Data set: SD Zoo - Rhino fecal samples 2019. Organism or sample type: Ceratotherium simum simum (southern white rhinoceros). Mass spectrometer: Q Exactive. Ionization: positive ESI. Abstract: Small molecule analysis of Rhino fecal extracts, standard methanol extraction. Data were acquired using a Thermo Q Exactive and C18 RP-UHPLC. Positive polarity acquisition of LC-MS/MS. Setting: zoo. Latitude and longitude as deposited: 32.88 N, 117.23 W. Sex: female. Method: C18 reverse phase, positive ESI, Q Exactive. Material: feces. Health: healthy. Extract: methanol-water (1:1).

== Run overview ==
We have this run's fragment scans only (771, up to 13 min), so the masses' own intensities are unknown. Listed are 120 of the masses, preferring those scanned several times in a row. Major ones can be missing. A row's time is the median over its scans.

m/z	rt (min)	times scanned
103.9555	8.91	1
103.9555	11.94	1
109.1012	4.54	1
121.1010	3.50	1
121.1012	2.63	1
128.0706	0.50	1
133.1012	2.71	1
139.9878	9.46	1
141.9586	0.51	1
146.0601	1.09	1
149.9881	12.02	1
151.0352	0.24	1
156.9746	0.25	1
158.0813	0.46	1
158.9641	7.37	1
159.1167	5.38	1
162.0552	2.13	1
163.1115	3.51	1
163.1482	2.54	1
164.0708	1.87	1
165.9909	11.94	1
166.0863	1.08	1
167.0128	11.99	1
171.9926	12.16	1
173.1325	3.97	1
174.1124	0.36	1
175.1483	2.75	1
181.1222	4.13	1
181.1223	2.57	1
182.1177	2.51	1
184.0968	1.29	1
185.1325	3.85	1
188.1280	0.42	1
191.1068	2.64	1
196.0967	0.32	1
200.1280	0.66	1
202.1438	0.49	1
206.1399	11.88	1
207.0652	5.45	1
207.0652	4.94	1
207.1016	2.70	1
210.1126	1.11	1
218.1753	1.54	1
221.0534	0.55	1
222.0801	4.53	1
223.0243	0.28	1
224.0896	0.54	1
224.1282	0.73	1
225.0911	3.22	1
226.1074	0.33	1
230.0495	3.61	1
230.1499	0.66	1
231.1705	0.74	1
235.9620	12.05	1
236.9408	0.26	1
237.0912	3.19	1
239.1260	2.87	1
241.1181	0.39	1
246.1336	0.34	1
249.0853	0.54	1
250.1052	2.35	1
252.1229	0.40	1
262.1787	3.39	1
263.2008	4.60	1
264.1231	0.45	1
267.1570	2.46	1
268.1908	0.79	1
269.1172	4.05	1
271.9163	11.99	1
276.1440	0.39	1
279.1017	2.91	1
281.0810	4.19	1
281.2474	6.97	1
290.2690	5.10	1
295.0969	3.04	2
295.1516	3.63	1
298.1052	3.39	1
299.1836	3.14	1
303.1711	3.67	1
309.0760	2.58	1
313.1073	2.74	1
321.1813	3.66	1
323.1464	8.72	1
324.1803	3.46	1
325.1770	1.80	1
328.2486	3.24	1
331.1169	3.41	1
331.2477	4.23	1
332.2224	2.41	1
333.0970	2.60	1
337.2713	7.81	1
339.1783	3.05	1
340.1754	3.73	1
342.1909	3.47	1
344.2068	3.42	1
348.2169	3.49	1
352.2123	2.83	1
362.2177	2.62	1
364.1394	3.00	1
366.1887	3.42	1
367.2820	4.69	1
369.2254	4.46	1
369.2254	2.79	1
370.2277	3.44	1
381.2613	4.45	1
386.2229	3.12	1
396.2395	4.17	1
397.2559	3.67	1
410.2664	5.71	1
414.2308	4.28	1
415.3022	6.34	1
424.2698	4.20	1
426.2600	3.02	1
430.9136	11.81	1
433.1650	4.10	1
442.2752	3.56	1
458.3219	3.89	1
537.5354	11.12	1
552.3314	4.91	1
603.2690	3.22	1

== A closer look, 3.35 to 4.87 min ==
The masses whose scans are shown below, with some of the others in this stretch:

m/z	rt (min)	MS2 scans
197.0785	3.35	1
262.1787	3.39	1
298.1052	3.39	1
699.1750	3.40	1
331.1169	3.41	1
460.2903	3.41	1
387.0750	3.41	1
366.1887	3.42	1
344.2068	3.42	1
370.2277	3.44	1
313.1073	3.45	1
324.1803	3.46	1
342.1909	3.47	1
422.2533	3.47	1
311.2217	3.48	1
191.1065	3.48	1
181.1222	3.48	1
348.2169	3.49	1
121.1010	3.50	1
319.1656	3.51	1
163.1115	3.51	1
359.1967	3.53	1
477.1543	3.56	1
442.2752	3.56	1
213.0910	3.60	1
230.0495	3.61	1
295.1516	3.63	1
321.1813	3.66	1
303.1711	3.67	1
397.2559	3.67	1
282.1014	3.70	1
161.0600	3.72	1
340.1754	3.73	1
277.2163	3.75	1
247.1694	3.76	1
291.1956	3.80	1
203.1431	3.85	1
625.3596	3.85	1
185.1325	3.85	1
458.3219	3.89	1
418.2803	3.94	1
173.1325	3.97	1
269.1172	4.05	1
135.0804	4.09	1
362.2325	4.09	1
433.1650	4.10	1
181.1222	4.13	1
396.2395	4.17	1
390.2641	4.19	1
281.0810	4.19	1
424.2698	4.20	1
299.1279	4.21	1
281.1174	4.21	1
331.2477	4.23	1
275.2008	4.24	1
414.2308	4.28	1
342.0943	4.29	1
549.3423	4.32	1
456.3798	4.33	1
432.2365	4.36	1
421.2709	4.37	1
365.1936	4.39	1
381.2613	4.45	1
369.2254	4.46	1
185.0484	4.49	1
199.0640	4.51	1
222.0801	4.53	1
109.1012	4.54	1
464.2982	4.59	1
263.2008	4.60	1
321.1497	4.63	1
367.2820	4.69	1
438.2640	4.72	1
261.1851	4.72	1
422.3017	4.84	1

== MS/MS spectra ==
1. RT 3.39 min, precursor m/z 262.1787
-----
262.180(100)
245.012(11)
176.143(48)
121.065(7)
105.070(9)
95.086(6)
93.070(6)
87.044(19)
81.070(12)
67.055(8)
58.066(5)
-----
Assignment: Fragments with one fitting formula: 121.065 C8H9O+, 105.070 C8H9+, 95.086 C7H11+, 93.070 C7H9+, 87.044 C4H7O2+, 81.070 C6H9+, 58.066 C3H8N+. Formula: undetermined. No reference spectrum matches.

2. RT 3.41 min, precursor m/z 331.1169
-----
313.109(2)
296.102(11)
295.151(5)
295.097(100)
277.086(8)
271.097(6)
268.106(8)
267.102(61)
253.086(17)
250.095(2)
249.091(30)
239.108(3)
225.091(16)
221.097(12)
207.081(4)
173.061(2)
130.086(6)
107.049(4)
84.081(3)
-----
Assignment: C18H19O6+; most likely C18H18O6 as [M+H]+. No structure assigned. Confidence 0.91.
Fragment ions: 221.097 C16H13O+ (loss of C2H6O5); 225.091 C15H13O2+ (loss of C3H6O4); 249.091 C17H13O2+; 253.086 C16H13O3+ (loss of C2H6O3); 267.102 C17H15O3+ (loss of CH2O2 + H2O); 271.097 C16H15O4+ (loss of C2H4O2); 277.086 C18H13O3+ (loss of 3 H2O); 295.097 C18H15O4+ (loss of 2 H2O)
Ranked candidates for C18H18O6 [M+H]+: O=C(O)CCc1ccc(O)c(-c2cc(CCC(=O)O)ccc2O)c1 0.26; O=C(O)CCc1ccc(Oc2cc(CCC(=O)O)ccc2O)cc1 0.08; other 0.66

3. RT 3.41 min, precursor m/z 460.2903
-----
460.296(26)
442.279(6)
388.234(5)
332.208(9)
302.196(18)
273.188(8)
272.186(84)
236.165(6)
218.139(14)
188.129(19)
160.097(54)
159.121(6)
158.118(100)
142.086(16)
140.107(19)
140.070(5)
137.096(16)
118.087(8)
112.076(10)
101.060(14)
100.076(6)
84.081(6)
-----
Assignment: Tentative composition C23H42NO8+. Confidence 0.63.
Fragment ions: 84.081 C5H10N+; 100.076 C5H10NO+; 101.060 C5H9O2+; 112.076 C6H10NO+; 118.087 C5H12NO2+; 137.096 C9H13O+; 140.070 C7H10NO2+; 140.107 C8H14NO+; 142.086 C7H12NO2+; 158.118 C8H16NO2+; 160.097 C7H14NO3+; 188.129 C9H18NO3+; 218.139 C10H20NO4+; 236.165 C14H22NO2+; 272.186 C14H26NO4+ (loss of C9H16O4); 302.196 C15H28NO5+ (loss of C8H14O3); 332.208 C16H30NO6+ (loss of C7H12O2); 442.279 C23H40NO7+ (loss of H2O); 460.296 C23H42NO8+ (precursor)

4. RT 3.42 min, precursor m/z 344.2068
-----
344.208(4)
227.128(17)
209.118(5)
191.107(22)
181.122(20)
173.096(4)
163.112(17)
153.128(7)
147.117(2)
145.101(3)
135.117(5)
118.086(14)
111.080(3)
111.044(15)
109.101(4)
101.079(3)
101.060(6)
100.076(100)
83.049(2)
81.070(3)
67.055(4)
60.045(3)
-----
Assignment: C17H30NO6+; most likely C17H29NO6 as [M+H]+. No structure assigned. Confidence 0.72.
Fragment ions: 100.076 C5H10NO+; 101.060 C5H9O2+; 109.101 C8H13+; 111.044 C6H7O2+; 118.086 C5H12NO2+; 135.117 C10H15+; 153.128 C10H17O+ (loss of C7H13NO5); 163.112 C11H15O+ (loss of C6H15NO5); 173.096 C12H13O+; 181.122 C11H17O2+ (loss of C6H13NO4); 209.118 C12H17O3+ (loss of C5H13NO3); 227.128 C12H19O4+ (loss of C5H11NO2); 344.208 C17H30NO6+ (precursor)

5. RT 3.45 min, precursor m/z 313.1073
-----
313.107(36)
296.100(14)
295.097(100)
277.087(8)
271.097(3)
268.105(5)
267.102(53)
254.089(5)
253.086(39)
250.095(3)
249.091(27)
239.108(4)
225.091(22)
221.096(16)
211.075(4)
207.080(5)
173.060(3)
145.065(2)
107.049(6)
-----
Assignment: Appears at about the same time as scan 2, and the two masses fit one molecule, C18H18O6, as [M+H]+ there and [M+H-H2O]+ here. That would make the ion C18H17O5+.
Fragment ions: 107.049 C7H7O+; 207.080 C15H11O+ (loss of C3H6O4); 221.096 C16H13O+ (loss of C2H4O4); 225.091 C15H13O2+ (loss of C3H4O3); 239.108 C16H15O2+ (loss of C2H2O3); 249.091 C17H13O2+ (loss of CH2O2 + H2O); 253.086 C16H13O3+ (loss of C2H4O2); 267.102 C17H15O3+ (loss of CH2O2); 277.087 C18H13O3+ (loss of 2 H2O); 295.097 C18H15O4+ (loss of H2O); 313.107 C18H17O5+ (precursor)

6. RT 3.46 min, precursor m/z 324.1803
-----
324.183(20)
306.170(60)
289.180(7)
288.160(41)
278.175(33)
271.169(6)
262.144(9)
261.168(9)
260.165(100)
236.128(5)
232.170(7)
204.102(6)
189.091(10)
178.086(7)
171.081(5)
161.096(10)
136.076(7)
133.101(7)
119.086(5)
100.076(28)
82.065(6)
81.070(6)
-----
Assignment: The ion is C17H26NO5+. Confidence 1.00.
Fragment ions: 81.070 C6H9+; 82.065 C5H8N+; 100.076 C5H10NO+; 119.086 C9H11+; 133.101 C10H13+ (loss of C7H13NO5); 136.076 C8H10NO+ (loss of C9H16O4); 161.096 C11H13O+ (loss of C6H13NO4); 171.081 C12H11O+; 178.086 C10H12NO2+ (loss of C7H14O3); 189.091 C12H13O2+ (loss of C5H13NO3); 204.102 C12H14NO2+ (loss of C5H12O3); 232.170 C15H22NO+ (loss of C2H4O4); 236.128 C13H18NO3+ (loss of C4H8O2); 260.165 C16H22NO2+ (loss of CH2O2 + H2O); 262.144 C15H20NO3+ (loss of C2H6O2); 278.175 C16H24NO3+ (loss of CH2O2); 288.160 C17H22NO3+ (loss of 2 H2O); 306.170 C17H24NO4+ (loss of H2O); 324.183 C17H26NO5+ (precursor)

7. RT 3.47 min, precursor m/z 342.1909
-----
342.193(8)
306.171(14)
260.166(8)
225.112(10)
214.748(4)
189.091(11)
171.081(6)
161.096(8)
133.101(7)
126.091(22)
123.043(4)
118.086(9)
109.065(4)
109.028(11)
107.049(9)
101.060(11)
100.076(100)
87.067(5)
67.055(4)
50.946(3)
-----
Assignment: C17H28NO6+; most likely C17H27NO6 as [M+H]+. No structure assigned. Confidence 0.96. Likely class: Carboxylic acids and derivatives.
Fragment ions: 67.055 C5H7+; 100.076 C5H10NO+; 101.060 C5H9O2+; 107.049 C7H7O+; 109.028 C6H5O2+; 118.086 C5H12NO2+; 126.091 C7H12NO+; 133.101 C10H13+; 161.096 C11H13O+ (loss of C6H15NO5); 171.081 C12H11O+; 225.112 C12H17O4+ (loss of C5H11NO2); 260.166 C16H22NO2+; 306.171 C17H24NO4+ (loss of 2 H2O); 342.193 C17H28NO6+ (precursor)

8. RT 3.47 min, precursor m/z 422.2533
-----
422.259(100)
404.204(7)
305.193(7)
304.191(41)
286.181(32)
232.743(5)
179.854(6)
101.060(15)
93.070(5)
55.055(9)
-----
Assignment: Tentative formulas, best first: C23H36NO6+ 0.62. Under C23H36NO6+: fragment formulas: 304.191 C18H26NO3+, 286.181 C18H24NO2+, 101.060 C5H9O2+, 93.070 C7H9+, 55.055 C4H7+. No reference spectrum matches.

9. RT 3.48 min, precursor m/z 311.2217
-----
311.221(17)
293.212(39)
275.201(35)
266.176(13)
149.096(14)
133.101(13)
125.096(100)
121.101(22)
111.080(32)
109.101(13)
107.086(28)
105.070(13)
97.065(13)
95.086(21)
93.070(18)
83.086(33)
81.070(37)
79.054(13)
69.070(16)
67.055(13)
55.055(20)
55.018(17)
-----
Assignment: The ion is C18H31O4+. Confidence 1.00. Likely class: Fatty Acyls.
Fragment ions: 55.018 C3H3O+; 55.055 C4H7+; 67.055 C5H7+; 69.070 C5H9+; 79.054 C6H7+; 81.070 C6H9+; 83.086 C6H11+; 93.070 C7H9+; 95.086 C7H11+; 97.065 C6H9O+; 105.070 C8H9+; 107.086 C8H11+; 109.101 C8H13+; 111.080 C7H11O+; 121.101 C9H13+ (loss of C9H18O4); 125.096 C8H13O+ (loss of C10H18O3); 133.101 C10H13+ (loss of C8H18O4); 149.096 C10H13O+ (loss of C8H18O3); 275.201 C18H27O2+ (loss of 2 H2O); 293.212 C18H29O3+ (loss of H2O); 311.221 C18H31O4+ (precursor)

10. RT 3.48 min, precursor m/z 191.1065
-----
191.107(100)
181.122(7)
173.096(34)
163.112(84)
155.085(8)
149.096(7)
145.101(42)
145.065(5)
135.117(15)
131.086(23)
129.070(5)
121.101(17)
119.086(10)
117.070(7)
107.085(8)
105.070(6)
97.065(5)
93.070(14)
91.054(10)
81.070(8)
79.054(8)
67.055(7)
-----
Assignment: The ion is C12H15O2+. Confidence 1.00.
Fragment ions: 67.055 C5H7+ (loss of C7H8O2); 79.054 C6H7+ (loss of C6H8O2); 81.070 C6H9+ (loss of C6H6O2); 91.054 C7H7+ (loss of C5H8O2); 93.070 C7H9+ (loss of C5H6O2); 97.065 C6H9O+ (loss of C6H6O); 105.070 C8H9+ (loss of C4H6O2); 107.085 C8H11+ (loss of C4H4O2); 117.070 C9H9+ (loss of C3H6O2); 119.086 C9H11+ (loss of C3H4O2); 121.101 C9H13+ (loss of C3H2O2); 129.070 C10H9+ (loss of C2H6O2); 131.086 C10H11+ (loss of C2H4O2); 135.117 C10H15+ (loss of C2O2); 145.065 C10H9O+ (loss of C2H6O); 145.101 C11H13+ (loss of CH2O2); 149.096 C10H13O+ (loss of C2H2O); 155.085 C12H11+ (loss of 2 H2O); 163.112 C11H15O+ (loss of CO); 173.096 C12H13O+ (loss of H2O); 191.107 C12H15O2+ (precursor)

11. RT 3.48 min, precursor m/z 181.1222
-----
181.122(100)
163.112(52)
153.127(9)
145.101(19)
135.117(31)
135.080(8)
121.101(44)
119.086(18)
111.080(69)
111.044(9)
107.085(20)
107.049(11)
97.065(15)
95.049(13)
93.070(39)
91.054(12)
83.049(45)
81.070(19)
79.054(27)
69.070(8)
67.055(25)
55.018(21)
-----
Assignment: The ion is C11H17O2+. Confidence 1.00.
Fragment ions: 55.018 C3H3O+ (loss of C8H14O); 67.055 C5H7+ (loss of C6H10O2); 69.070 C5H9+ (loss of C6H8O2); 79.054 C6H7+ (loss of C5H10O2); 81.070 C6H9+ (loss of C5H8O2); 83.049 C5H7O+ (loss of C6H10O); 91.054 C7H7+ (loss of C4H10O2); 93.070 C7H9+ (loss of C4H8O2); 95.049 C6H7O+ (loss of C5H10O); 97.065 C6H9O+ (loss of C5H8O); 107.049 C7H7O+ (loss of C4H10O); 107.085 C8H11+ (loss of C3H6O2); 111.044 C6H7O2+ (loss of C5H10); 111.080 C7H11O+ (loss of C4H6O); 119.086 C9H11+ (loss of C2H6O2); 121.101 C9H13+ (loss of C2H4O2); 135.080 C9H11O+ (loss of C2H6O); 135.117 C10H15+ (loss of CH2O2); 145.101 C11H13+ (loss of 2 H2O); 153.127 C10H17O+ (loss of CO); 163.112 C11H15O+ (loss of H2O); 181.122 C11H17O2+ (precursor)

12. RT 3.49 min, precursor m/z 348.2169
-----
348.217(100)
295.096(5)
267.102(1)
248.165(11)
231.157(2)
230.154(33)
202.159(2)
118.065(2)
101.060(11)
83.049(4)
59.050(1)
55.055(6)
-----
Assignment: Tentative composition C20H30NO4+. Confidence 0.89.
Fragment ions: 55.055 C4H7+; 83.049 C5H7O+; 101.060 C5H9O2+; 118.065 C8H8N+; 202.159 C14H20N+ (loss of C6H10O4); 230.154 C15H20NO+ (loss of C5H10O3); 248.165 C15H22NO2+ (loss of C5H8O2); 348.217 C20H30NO4+ (precursor)
Ranked candidates for C20H30NO4 [M]+: O=C(O)CCCCCCCC=Cc1cccc[n+]1CCCCC(=O)O (in silico) 0.13; O=C(O)CCCCCCCC=Cc1ccc[n+](CCCCC(=O)O)c1 (in silico) 0.04; other 0.83

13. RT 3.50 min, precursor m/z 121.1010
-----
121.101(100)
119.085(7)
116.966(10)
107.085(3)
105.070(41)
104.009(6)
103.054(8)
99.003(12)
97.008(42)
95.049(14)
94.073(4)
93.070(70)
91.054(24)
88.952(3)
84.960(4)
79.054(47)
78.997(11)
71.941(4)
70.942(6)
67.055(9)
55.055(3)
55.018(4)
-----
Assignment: C9H13+; most likely C9H14O as [M+H-H2O]+. No structure assigned. This scan alone may not settle the call. Confidence 0.70.
Fragment ions: 55.055 C4H7+ (loss of C5H6); 67.055 C5H7+ (loss of C4H6); 79.054 C6H7+ (loss of C3H6); 91.054 C7H7+ (loss of C2H6); 93.070 C7H9+ (loss of C2H4); 105.070 C8H9+ (loss of CH4); 107.085 C8H11+ (loss of CH2); 121.101 C9H13+ (precursor)
Ranked candidates for C9H14O [M+H-H2O]+: cyclonona-2,6-dien-1-ol, OC1C=CCCC=CCC1 0.05; nona-3,5,7-trien-2-ol, CC=CC=CC=CC(C)O 0.03; other 0.92

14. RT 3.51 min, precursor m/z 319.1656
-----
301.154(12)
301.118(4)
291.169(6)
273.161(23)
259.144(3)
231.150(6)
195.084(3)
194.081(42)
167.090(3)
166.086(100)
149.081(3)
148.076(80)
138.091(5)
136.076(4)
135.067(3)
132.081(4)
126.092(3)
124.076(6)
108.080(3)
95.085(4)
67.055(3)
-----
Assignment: C17H23N2O4+; most likely C17H22N2O4 as [M+H]+. No structure assigned. Confidence 0.95.
Fragment ions: 124.076 C7H10NO+ (loss of C10H13NO3); 136.076 C8H10NO+ (loss of C9H13NO3); 138.091 C8H12NO+ (loss of C9H11NO3); 148.076 C9H10NO+ (loss of C8H13NO3); 166.086 C9H12NO2+ (loss of C8H11NO2); 194.081 C10H12NO3+ (loss of C7H11NO); 231.150 C14H19N2O+ (loss of C3H4O3); 301.154 C17H21N2O3+ (loss of H2O)

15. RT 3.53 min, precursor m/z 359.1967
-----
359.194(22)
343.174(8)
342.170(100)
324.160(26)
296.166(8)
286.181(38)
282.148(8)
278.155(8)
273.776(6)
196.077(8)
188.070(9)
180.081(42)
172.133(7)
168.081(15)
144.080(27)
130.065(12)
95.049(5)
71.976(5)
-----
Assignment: C20H27N2O4+; most likely C20H26N2O4 as [M+H]+. No structure assigned. Confidence 0.75.
Fragment ions: 95.049 C6H7O+; 130.065 C9H8N+; 144.080 C10H10N+; 168.081 C12H10N+ (loss of C8H17NO4); 172.133 C9H18NO2+ (loss of C11H9NO2); 180.081 C13H10N+ (loss of C7H17NO4); 188.070 C11H10NO2+ (loss of C9H17NO2); 278.155 C19H20NO+; 282.148 C18H20NO2+ (loss of C2H7NO2); 286.181 C18H24NO2+ (loss of C2H3NO2); 324.160 C20H22NO3+ (loss of H2O + NH3); 342.170 C20H24NO4+ (loss of NH3); 359.194 C20H27N2O4+ (precursor)
Ranked candidates for C20H26N2O4 [M+H]+: O=C(O)CCCCCCCC1NC(C(=O)O)Cc2c1[nH]c1ccccc21 (in silico) 0.15; other 0.85

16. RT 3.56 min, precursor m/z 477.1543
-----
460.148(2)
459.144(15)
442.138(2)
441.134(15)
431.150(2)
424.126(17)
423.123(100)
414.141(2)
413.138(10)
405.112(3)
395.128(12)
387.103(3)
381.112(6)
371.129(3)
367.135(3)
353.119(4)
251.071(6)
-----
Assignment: C27H25O8+; most likely C27H24O8 as [M+H]+. No structure assigned. Confidence 0.90.
Fragment ions: 251.071 C16H11O3+; 381.112 C25H17O4+; 395.128 C26H19O4+; 413.138 C26H21O5+ (loss of CH2O2 + H2O); 423.123 C27H19O5+ (loss of 3 H2O); 441.134 C27H21O6+ (loss of 2 H2O); 459.144 C27H23O7+ (loss of H2O)

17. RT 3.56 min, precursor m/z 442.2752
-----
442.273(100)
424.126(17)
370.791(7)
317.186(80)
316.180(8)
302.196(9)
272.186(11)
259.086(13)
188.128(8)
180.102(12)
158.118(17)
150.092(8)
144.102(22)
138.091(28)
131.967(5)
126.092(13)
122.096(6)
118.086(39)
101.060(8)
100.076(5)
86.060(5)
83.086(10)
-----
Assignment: Fragments with one fitting formula: 158.118 C8H16NO2+, 150.092 C9H12NO+, 144.102 C7H14NO2+, 138.091 C8H12NO+, 126.092 C7H12NO+, 118.086 C5H12NO2+, 101.060 C5H9O2+, 100.076 C5H10NO+, 86.060 C4H8NO+, 83.086 C6H11+. Formula: undetermined. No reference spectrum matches.

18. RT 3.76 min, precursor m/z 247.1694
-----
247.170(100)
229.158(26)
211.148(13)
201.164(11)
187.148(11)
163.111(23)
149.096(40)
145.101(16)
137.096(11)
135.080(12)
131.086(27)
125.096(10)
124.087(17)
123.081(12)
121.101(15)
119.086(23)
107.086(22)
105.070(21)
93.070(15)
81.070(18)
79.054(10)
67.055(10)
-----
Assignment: The ion is C16H23O2+. Confidence 1.00.
Fragment ions: 67.055 C5H7+ (loss of C11H16O2); 79.054 C6H7+ (loss of C10H16O2); 81.070 C6H9+ (loss of C10H14O2); 93.070 C7H9+ (loss of C9H14O2); 105.070 C8H9+ (loss of C8H14O2); 107.086 C8H11+ (loss of C8H12O2); 119.086 C9H11+ (loss of C7H12O2); 121.101 C9H13+ (loss of C7H10O2); 123.081 C8H11O+ (loss of C8H12O); 125.096 C8H13O+ (loss of C8H10O); 131.086 C10H11+ (loss of C6H12O2); 135.080 C9H11O+ (loss of C7H12O); 137.096 C9H13O+ (loss of C7H10O); 145.101 C11H13+ (loss of C5H10O2); 149.096 C10H13O+ (loss of C6H10O); 163.111 C11H15O+ (loss of C5H8O); 187.148 C14H19+ (loss of C2H4O2); 201.164 C15H21+ (loss of CH2O2); 211.148 C16H19+ (loss of 2 H2O); 229.158 C16H21O+ (loss of H2O); 247.170 C16H23O2+ (precursor)

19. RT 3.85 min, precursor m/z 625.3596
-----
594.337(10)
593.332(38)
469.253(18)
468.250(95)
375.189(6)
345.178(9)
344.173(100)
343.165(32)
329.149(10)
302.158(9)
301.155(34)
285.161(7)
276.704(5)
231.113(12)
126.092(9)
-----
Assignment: C34H49N4O7+; most likely C34H48N4O7 as [M+H]+. No structure assigned. Confidence 0.97. Likely class: Tetrapyrroles and derivatives.
Fragment ions: 126.092 C7H12NO+; 231.113 C13H15N2O2+; 285.161 C17H21N2O2+; 301.155 C17H21N2O3+; 343.165 C19H23N2O4+; 344.173 C19H24N2O4+•; 468.250 C26H34N3O5+ (loss of C8H15NO2); 593.332 C33H45N4O6+ (loss of CH4O)

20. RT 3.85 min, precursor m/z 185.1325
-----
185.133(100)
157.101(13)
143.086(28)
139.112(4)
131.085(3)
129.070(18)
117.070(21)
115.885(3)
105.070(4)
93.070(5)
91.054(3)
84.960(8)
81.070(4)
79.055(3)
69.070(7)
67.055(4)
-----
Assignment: The ion is C14H17+. Confidence 1.00.
Fragment ions: 67.055 C5H7+ (loss of C9H10); 69.070 C5H9+ (loss of C9H8); 79.055 C6H7+ (loss of C8H10); 81.070 C6H9+ (loss of C8H8); 91.054 C7H7+ (loss of C7H10); 93.070 C7H9+ (loss of C7H8); 105.070 C8H9+ (loss of C6H8); 117.070 C9H9+ (loss of C5H8); 129.070 C10H9+ (loss of C4H8); 131.085 C10H11+ (loss of C4H6); 143.086 C11H11+ (loss of C3H6); 157.101 C12H13+ (loss of C2H4); 185.133 C14H17+ (precursor)

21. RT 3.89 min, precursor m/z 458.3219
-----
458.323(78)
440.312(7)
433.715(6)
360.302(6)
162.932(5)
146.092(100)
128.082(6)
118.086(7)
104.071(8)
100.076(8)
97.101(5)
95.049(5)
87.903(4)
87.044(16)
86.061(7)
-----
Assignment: Tentative formulas, best first: C23H44N3O6+ 0.80. If right, neutral C23H43N3O6, [M+H]+. Under C23H44N3O6+: assigned product ions: 440.312 C23H42N3O5+, 146.092 C5H12N3O2+, 128.082 C5H10N3O+, 118.086 C5H12NO2+, 104.071 C4H10NO2+, 100.076 C5H10NO+, 97.101 C7H13+, 95.049 C6H7O+, 87.044 C4H7O2+, 86.061 C4H8NO+. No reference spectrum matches.

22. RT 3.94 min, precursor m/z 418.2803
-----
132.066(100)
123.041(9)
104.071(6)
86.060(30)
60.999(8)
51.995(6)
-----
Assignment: Tentative formulas, best first: C21H40NO7+ 0.59. Under C21H40NO7+: fragments: 132.066 C5H10NO3+, 104.071 C4H10NO2+, 86.060 C4H8NO+. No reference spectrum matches.

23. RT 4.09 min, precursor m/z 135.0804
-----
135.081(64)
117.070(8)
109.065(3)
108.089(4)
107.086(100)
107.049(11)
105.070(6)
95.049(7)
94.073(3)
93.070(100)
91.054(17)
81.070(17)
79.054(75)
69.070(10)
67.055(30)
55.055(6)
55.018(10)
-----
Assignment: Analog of Benzyl alcohol (OCc1ccccc1); mass difference +26.0157, +C2H2. Likely C9H10O, observed as [M+H]+. Suggests C2H2 more (two carbons and a double bond). The formula is firmer than the structure.
Fragment ions: 55.055 C4H7+ (loss of C5H4O); 67.055 C5H7+ (loss of C4H4O); 69.070 C5H9+ (loss of C4H2O); 79.054 C6H7+ (loss of C3H4O); 81.070 C6H9+ (loss of C3H2O); 91.054 C7H7+ (loss of C2H4O); 93.070 C7H9+ (loss of C2H2O); 95.049 C6H7O+ (loss of C3H4); 105.070 C8H9+ (loss of CH2O); 107.086 C8H11+ (loss of CO); 109.065 C7H9O+ (loss of C2H2); 117.070 C9H9+ (loss of H2O); 135.081 C9H11O+ (precursor)

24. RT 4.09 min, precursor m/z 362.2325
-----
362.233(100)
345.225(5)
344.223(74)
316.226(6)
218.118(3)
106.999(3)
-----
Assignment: C21H32NO4+; most likely C21H31NO4 as [M+H]+. No structure assigned. Confidence 0.80.
Fragment ions: 218.118 C13H16NO2+ (loss of C8H16O2); 344.223 C21H30NO3+ (loss of H2O); 362.233 C21H32NO4+ (precursor)

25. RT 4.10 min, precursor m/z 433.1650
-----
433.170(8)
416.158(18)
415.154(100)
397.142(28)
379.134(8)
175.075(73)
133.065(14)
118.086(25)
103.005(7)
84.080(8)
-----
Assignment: Formula only (level 4): ion C26H25O6+; adduct uncertain.
Fragment ions: 133.065 C9H9O+; 175.075 C11H11O2+; 379.134 C26H19O3+ (loss of 3 H2O); 397.142 C26H21O4+ (loss of 2 H2O); 415.154 C26H23O5+ (loss of H2O)

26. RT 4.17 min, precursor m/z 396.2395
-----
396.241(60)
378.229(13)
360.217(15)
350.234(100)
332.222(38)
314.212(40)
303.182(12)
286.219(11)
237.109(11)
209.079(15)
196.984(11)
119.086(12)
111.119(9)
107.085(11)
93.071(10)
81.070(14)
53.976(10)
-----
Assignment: Neutral losses: H2O to 378.229, CH2O2 to 350.234. Fragments with one fitting formula: 119.086 C9H11+, 107.085 C8H11+, 81.070 C6H9+. Formula: undetermined. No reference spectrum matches.

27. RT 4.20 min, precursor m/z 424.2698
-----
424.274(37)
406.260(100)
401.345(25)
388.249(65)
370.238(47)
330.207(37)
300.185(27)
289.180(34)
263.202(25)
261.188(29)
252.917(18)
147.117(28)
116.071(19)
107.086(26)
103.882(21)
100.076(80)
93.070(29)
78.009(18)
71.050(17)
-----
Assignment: Tentative composition C23H38NO6+. Confidence 0.80.
Fragment ions: 71.050 C4H7O+; 93.070 C7H9+; 100.076 C5H10NO+; 107.086 C8H11+; 116.071 C5H10NO2+; 147.117 C11H15+; 289.180 C18H25O3+ (loss of C5H13NO3); 330.207 C20H28NO3+; 370.238 C23H32NO3+ (loss of 3 H2O); 388.249 C23H34NO4+ (loss of 2 H2O); 406.260 C23H36NO5+ (loss of H2O); 424.274 C23H38NO6+ (precursor)

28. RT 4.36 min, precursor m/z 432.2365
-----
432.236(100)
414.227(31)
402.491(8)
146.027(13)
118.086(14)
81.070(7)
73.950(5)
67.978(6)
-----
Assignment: Neutral losses: H2O to 414.227. Fragments with one fitting formula: 118.086 C5H12NO2+, 81.070 C6H9+. Formula: undetermined. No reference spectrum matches.

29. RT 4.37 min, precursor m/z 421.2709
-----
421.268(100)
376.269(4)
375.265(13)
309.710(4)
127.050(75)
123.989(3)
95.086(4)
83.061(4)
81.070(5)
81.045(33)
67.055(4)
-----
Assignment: The ion is C23H37N2O5+. Confidence 0.93.
Fragment ions: 67.055 C5H7+; 81.045 C4H5N2+; 81.070 C6H9+; 83.061 C4H7N2+; 95.086 C7H11+; 127.050 C5H7N2O2+; 375.265 C22H35N2O3+ (loss of CH2O2); 421.268 C23H37N2O5+ (precursor)

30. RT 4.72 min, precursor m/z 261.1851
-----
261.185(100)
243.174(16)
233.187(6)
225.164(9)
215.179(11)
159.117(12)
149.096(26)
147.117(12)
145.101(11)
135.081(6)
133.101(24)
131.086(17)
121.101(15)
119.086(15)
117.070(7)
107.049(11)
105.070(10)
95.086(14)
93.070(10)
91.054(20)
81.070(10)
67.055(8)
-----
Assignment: The ion is C17H25O2+. Confidence 0.99.
Fragment ions: 67.055 C5H7+ (loss of C12H18O2); 81.070 C6H9+ (loss of C11H16O2); 91.054 C7H7+ (loss of C10H18O2); 93.070 C7H9+ (loss of C10H16O2); 95.086 C7H11+ (loss of C10H14O2); 105.070 C8H9+ (loss of C9H16O2); 107.049 C7H7O+ (loss of C10H18O); 117.070 C9H9+ (loss of C8H16O2); 119.086 C9H11+ (loss of C8H14O2); 121.101 C9H13+ (loss of C8H12O2); 131.086 C10H11+ (loss of C7H14O2); 133.101 C10H13+ (loss of C7H12O2); 135.081 C9H11O+ (loss of C8H14O); 145.101 C11H13+ (loss of C6H12O2); 147.117 C11H15+ (loss of C6H10O2); 149.096 C10H13O+ (loss of C7H12O); 159.117 C12H15+ (loss of C5H10O2); 215.179 C16H23+ (loss of CH2O2); 225.164 C17H21+ (loss of 2 H2O); 243.174 C17H23O+ (loss of H2O); 261.185 C17H25O2+ (precursor)

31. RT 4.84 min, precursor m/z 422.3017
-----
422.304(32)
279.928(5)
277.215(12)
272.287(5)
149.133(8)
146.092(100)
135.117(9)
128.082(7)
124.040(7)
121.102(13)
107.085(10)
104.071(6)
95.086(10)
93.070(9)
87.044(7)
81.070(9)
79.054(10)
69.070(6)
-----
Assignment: Tentative composition C23H40N3O4+. Confidence 0.75.
Fragment ions: 69.070 C5H9+; 79.054 C6H7+; 81.070 C6H9+; 87.044 C4H7O2+; 93.070 C7H9+; 95.086 C7H11+; 104.071 C4H10NO2+; 107.085 C8H11+; 121.102 C9H13+; 124.040 C6H6NO2+; 128.082 C5H10N3O+; 135.117 C10H15+; 146.092 C5H12N3O2+; 149.133 C11H17+; 277.215 C16H27N3O+•; 422.304 C23H40N3O4+ (precursor)

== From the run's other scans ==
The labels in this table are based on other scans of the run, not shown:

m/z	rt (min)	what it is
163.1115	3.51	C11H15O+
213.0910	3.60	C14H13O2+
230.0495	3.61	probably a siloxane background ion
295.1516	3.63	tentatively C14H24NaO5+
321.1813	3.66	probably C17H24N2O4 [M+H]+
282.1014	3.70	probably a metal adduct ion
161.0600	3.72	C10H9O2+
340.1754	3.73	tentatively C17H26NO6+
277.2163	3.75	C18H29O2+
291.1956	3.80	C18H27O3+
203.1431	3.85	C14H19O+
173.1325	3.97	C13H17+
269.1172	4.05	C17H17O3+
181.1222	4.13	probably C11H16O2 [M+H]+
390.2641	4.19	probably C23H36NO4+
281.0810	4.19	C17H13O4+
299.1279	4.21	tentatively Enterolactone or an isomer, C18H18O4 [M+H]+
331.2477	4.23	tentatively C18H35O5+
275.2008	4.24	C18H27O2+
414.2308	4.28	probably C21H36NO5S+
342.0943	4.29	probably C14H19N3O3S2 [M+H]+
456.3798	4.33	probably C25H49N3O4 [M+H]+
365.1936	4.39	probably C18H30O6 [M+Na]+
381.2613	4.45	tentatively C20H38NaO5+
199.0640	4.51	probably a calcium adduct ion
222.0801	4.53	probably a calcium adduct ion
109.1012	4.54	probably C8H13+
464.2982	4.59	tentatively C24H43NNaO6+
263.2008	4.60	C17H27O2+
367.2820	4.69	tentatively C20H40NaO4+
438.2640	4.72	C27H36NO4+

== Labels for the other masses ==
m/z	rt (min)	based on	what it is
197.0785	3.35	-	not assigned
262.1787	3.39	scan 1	not assigned
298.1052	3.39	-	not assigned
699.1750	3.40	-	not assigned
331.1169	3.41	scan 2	probably C18H18O6 [M+H]+
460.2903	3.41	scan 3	tentatively C23H42NO8+
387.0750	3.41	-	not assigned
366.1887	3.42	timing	probably [M+Na]+ of the molecule that gives 344.2068 (C17H29NO6)
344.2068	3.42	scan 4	probably C17H29NO6 [M+H]+
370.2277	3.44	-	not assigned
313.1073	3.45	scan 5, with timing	probably [M+H-H2O]+ of the molecule that gives 331.1169 (C18H18O6)
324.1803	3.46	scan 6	C17H26NO5+
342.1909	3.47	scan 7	probably C17H27NO6 [M+H]+
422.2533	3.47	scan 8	not assigned
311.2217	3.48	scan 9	C18H31O4+
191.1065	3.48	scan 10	C12H15O2+
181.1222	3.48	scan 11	C11H17O2+
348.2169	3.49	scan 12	tentatively C20H30NO4+
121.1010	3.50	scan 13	probably C9H14O [M+H-H2O]+
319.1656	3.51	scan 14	probably C17H22N2O4 [M+H]+
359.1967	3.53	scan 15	probably C20H26N2O4 [M+H]+
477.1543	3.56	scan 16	probably C27H24O8 [M+H]+
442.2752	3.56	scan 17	not assigned
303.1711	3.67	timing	probably [M+H-H2O]+ of the molecule that gives 321.1813 (C17H24N2O4)
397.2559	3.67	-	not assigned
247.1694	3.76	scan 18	C16H23O2+
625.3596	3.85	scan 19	probably C34H48N4O7 [M+H]+
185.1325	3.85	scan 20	C14H17+
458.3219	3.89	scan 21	not assigned
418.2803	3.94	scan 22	not assigned
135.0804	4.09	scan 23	probably C9H10O [M+H]+
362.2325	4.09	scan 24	probably C21H31NO4 [M+H]+
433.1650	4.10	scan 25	C26H25O6+
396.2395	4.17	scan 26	not assigned
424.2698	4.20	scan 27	tentatively C23H38NO6+
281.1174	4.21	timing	probably [M+H-H2O]+ of the molecule that gives 299.1279 (tentatively Enterolactone or an isomer)
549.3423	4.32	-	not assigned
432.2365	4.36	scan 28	not assigned
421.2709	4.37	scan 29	C23H37N2O5+
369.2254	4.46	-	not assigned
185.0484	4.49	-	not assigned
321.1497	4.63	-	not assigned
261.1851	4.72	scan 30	C17H25O2+
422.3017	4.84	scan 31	tentatively C23H40N3O4+

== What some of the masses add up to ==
- At 3.41 min, 2 masses probably come from one molecule, C18H18O6: 331.1169 [M+H]+ and 313.1073 [M+H-H2O]+.
- At 3.42 min, 2 masses probably come from one molecule, C17H29NO6: 344.2068 [M+H]+ and 366.1887 [M+Na]+.
- At 3.66 min, 2 masses probably come from one molecule, C17H24N2O4: 321.1813 [M+H]+ and 303.1711 [M+H-H2O]+.
- At 4.21 min, 2 masses probably come from one molecule, tentatively Enterolactone or an isomer (C18H18O4): 299.1279 [M+H]+ and 281.1174 [M+H-H2O]+.